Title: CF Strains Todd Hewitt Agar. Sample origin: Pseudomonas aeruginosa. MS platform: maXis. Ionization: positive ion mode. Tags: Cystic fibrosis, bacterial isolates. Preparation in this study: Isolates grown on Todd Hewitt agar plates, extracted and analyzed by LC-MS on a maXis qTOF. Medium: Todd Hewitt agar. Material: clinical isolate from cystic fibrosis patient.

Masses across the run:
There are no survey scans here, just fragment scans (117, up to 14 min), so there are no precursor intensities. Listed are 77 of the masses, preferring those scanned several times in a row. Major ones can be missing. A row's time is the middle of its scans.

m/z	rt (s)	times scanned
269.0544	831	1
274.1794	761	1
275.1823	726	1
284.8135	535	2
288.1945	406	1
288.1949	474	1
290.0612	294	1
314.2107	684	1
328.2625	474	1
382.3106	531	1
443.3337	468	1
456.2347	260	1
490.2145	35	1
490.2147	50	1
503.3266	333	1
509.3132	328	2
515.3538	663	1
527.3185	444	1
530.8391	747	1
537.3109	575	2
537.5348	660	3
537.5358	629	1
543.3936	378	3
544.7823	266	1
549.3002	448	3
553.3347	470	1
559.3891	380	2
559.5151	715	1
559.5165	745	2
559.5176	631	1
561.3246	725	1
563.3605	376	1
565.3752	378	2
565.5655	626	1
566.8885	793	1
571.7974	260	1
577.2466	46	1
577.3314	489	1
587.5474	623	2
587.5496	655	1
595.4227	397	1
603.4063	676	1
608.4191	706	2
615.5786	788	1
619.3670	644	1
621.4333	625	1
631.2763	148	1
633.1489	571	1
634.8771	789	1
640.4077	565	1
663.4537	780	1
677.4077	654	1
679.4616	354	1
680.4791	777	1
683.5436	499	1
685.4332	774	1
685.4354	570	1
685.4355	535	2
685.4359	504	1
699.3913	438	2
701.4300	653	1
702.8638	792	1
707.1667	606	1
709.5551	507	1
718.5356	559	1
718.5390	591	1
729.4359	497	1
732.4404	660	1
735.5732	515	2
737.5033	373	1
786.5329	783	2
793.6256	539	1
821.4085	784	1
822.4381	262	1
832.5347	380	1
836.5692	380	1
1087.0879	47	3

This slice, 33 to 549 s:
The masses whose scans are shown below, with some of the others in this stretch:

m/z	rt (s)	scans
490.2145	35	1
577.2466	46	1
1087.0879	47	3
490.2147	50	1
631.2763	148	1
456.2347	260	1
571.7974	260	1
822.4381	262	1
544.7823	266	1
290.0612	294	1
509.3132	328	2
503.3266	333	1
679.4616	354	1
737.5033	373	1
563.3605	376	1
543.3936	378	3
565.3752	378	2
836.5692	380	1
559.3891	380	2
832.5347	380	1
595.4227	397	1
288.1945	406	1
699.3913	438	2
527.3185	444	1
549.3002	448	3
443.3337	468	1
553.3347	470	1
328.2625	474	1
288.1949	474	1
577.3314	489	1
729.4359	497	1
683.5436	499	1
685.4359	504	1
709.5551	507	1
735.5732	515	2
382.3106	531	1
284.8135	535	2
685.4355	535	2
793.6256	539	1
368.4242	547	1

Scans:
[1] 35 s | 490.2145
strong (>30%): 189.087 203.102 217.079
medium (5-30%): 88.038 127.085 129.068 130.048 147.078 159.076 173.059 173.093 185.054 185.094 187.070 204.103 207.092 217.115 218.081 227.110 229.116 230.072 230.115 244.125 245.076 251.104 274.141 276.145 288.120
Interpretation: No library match. No confident formula. Fragments with one fitting formula: 88.038 C3H6NO2+.

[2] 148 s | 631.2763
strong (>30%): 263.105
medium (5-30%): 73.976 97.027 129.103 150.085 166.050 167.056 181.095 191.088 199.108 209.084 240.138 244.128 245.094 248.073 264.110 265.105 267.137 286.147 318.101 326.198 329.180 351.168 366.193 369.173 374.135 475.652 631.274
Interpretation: Ion C26H43N6O10S+, likely [M+H]+ of C26H42N6O10S; structure open. This scan alone may not settle the call. Confidence 0.82.
Structure candidates for C26H42N6O10S [M+H]+, most likely first: CS(=O)CCC(NC(=O)C1CCCN1C(=O)C(CCC(=O)O)NC(=O)C(CCCCN)NC(=O)C1CCC(=O)N1)C(=O)O (in silico), p=0.19; other, p=0.81
Peak formulas, by exact mass: 129.103: C6H13N2O+; 166.050: C8H8NO3+; 167.056: C6H7N4O2+; 199.108: C9H15N2O3+; 244.128: C10H18N3O4+; 351.168: C13H27N4O5S+; 631.274: C26H43N6O10S+ (precursor)

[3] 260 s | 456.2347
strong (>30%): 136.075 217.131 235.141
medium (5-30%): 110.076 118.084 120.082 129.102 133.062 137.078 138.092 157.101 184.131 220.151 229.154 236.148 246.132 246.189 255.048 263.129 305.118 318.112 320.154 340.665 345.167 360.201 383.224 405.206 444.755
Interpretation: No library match. No confident formula. Fragments with one fitting formula: 157.101 C12H13+, 138.092 C8H12NO+.

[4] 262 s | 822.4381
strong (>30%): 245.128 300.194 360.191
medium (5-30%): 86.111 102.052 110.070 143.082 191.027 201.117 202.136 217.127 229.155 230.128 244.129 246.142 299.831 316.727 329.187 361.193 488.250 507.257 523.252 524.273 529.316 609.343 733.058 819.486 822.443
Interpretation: Ion C42H60N7O10+, likely [M+H]+ of C42H59N7O10; structure open. This scan alone may not settle the call. Confidence 0.80.
Structure candidates for C42H59N7O10 [M+H]+, most likely first: CC(C)CC(NC(=O)C(N)CO)C(=O)NC(C(=O)NC(Cc1ccc(O)cc1)C(=O)N1CCCC1C(=O)NC(Cc1ccccc1)C(=O)N1CCCC1C(=O)O)C(C)C (in silico), p=0.08; CCC(C)C(NC(=O)C(N)CO)C(=O)NC(C(=O)NC(Cc1ccc(O)cc1)C(=O)N1CCCC1C(=O)NC(Cc1ccccc1)C(=O)N1CCCC1C(=O)O)C(C)C (in silico), p=0.03; other, p=0.89
Peak formulas, by exact mass: 110.070: C5H8N3+; 143.082: C6H11N2O2+; 229.155: C11H21N2O3+; 230.128: C13H16N3O+; 245.128: C14H17N2O2+; 822.443: C42H60N7O10+ (precursor)

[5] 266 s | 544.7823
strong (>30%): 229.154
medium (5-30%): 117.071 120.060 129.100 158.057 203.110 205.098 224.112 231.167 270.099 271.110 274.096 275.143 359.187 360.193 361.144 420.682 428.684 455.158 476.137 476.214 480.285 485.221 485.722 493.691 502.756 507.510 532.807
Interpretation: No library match. No confident formula. Fragments with one fitting formula: 117.071 C9H9+.

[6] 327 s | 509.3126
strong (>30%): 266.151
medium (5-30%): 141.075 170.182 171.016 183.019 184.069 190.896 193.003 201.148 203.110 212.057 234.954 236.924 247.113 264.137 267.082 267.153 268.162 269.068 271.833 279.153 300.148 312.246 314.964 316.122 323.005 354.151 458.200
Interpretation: Best ion formula, uncertain: C32H42N2NaO2+. This scan alone may not settle the call.

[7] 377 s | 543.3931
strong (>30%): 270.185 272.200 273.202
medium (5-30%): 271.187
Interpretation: Best ion formula, uncertain: C36H51N2O2+. Confidence 0.82.
Peak formulas, by exact mass: 270.185: C18H24NO+; 272.200: C18H26NO+

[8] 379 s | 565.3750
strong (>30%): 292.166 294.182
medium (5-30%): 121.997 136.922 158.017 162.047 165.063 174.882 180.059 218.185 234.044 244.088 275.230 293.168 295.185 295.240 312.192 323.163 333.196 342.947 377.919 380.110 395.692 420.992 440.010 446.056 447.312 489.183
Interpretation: Best ion formula, uncertain: C36H50N2NaO2+. This ion alone may not settle the call. Confidence 0.80.
Peak formulas, by exact mass: 165.063: C6H10N2NaO2+; 218.185: C13H25NNa+; 292.166: C18H23NNaO+; 312.192: C18H27NNaO2+; 333.196: C22H25N2O+

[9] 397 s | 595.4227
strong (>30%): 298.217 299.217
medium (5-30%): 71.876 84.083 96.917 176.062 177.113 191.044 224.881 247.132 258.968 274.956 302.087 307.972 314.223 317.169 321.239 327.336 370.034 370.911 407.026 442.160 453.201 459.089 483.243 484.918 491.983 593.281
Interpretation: Best ion formula, uncertain: C40H55N2O2+. This scan alone may not settle the call. Much of the strong signal is not assigned to this ion.

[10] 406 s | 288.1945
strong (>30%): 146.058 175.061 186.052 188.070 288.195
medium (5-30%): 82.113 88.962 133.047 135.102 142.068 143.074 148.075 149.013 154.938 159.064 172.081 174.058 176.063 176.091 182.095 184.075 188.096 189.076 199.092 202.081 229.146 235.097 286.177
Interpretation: Best ion formula, uncertain: C18H26NO2+. Much of the strong signal is not assigned to this ion.

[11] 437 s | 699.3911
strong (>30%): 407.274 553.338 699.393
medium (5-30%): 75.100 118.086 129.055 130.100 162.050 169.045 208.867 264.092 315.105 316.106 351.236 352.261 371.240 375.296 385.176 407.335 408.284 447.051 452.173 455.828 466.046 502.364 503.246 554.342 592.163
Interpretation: Ion C34H60NaO13+, likely [M+Na]+ of C34H60O13; structure open. This scan alone may not settle the call. Confidence 0.92.
Structure candidates for C34H60O13 [M+Na]+, most likely first: CCCCCCCC=CC(CC(=O)O)OC(=O)CC(CCCCCCC)OC1OC(C)C(O)C(O)C1OC1OC(C)C(O)C(O)C1O (in silico), p=0.11; other, p=0.89
Peak formulas, by exact mass: 129.055: C6H9O3+; 169.045: C6H10NaO4+; 351.236: C17H35O7+; 407.274: C22H40NaO5+; 407.335: C22H47O6+; 553.338: C30H49O9+; 699.393: C34H60NaO13+ (precursor)

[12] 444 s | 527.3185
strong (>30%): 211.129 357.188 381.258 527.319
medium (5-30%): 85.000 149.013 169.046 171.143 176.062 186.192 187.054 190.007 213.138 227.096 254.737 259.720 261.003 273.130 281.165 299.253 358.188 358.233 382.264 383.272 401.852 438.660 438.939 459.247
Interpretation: [M+Na]+ of C26H48O9; a weak lead is Rha-C10-C10, CCCCCCCC(CC(=O)O)OC(=O)CC(CCCCCCC)OC1OC(C)C(O)C(O)C1O or something close to it. Confidence 0.53.
Peak formulas, by exact mass: 169.046: C6H10NaO4+; 211.129: C10H20NaO3+; 273.130: C11H22NaO6+; 381.258: C20H38NaO5+; 527.319: C26H48NaO9+ (precursor)

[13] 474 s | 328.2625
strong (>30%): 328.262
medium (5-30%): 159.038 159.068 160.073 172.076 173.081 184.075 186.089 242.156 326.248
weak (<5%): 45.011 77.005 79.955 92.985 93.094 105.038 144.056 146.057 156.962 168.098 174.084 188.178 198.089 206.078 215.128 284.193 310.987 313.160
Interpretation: The ion is C22H34NO+. This scan alone may not settle the call.

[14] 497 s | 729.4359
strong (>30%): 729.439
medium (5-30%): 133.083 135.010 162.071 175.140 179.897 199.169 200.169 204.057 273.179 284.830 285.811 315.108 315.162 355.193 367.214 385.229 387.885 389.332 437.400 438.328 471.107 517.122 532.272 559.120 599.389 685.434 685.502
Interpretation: Best ion formula, uncertain: C36H66NaO13+. This scan alone may not settle the call.

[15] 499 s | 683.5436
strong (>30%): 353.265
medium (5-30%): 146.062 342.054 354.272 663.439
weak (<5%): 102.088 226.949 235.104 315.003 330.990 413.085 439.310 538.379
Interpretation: The ion is C38H76NaO8+. This scan alone may not settle the call. Confidence 0.93.

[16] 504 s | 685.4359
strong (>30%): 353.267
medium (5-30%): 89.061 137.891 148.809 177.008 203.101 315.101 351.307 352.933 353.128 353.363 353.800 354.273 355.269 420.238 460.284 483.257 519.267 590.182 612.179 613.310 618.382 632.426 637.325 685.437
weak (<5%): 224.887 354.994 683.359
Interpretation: Best ion formula, uncertain: C42H63NaO4P+. This ion alone may not settle the call.

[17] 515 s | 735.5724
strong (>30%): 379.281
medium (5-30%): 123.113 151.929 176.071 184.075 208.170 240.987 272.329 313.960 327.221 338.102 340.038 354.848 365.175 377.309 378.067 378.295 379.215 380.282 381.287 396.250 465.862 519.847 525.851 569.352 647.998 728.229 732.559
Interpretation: The ion is C42H80NaO8+. This scan alone may not settle the call. Confidence 0.92.

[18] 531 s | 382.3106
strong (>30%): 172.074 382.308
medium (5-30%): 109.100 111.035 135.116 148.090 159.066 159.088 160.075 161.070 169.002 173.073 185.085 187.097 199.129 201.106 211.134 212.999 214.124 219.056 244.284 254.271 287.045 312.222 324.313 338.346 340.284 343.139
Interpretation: Best ion formula, uncertain: C26H40NO+. This scan alone may not settle the call.

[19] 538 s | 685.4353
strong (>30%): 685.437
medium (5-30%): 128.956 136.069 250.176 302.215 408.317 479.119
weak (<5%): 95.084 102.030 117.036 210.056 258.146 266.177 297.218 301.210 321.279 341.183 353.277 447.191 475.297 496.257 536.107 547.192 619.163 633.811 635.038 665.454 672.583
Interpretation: The ion is C42H63NaO4P+. This ion alone may not settle the call.

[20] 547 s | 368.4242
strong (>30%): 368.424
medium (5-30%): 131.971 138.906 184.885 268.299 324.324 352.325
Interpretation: Best ion formula, uncertain: C25H54N+.

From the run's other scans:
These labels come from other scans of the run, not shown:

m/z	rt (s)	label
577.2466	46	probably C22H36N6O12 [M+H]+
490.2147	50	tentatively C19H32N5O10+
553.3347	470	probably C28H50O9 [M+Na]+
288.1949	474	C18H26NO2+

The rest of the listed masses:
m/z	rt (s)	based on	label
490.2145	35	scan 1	no label
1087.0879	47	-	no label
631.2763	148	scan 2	probably C26H42N6O10S [M+H]+
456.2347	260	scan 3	no label
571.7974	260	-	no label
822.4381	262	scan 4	probably C42H59N7O10 [M+H]+
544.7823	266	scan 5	no label
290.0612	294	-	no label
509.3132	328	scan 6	tentatively C32H42N2NaO2+
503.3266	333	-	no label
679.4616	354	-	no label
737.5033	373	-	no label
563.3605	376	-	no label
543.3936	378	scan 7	tentatively C36H51N2O2+
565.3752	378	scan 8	tentatively C36H50N2NaO2+
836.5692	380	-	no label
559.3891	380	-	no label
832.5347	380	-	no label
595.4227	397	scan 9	tentatively C40H55N2O2+ (the spectrum may be mixed)
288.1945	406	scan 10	tentatively C18H26NO2+ (the spectrum may be mixed)
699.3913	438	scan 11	probably C34H60O13 [M+Na]+
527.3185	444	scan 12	tentatively Rha-C10-C10 or an isomer, C26H48O9 [M+Na]+
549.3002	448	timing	probably [M+2Na-H]+ of the molecule that gives 527.3185 (tentatively Rha-C10-C10 or an isomer)
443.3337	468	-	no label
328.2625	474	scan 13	probably C22H34NO+
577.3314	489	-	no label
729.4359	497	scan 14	tentatively C36H66NaO13+
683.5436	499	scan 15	probably C38H76NaO8+
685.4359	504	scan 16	tentatively C42H63NaO4P+
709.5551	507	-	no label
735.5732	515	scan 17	probably C42H80NaO8+
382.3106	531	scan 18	tentatively C26H40NO+
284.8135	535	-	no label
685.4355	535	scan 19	probably C42H63NaO4P+
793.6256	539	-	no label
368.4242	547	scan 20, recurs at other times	tentatively C25H54N+ (perhaps background, or a peak's tail)

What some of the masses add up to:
- At 444 s, 2 masses probably come from one molecule, tentatively Rha-C10-C10 or an isomer (C26H48O9): 527.3185 [M+Na]+ and 549.3002 [M+2Na-H]+.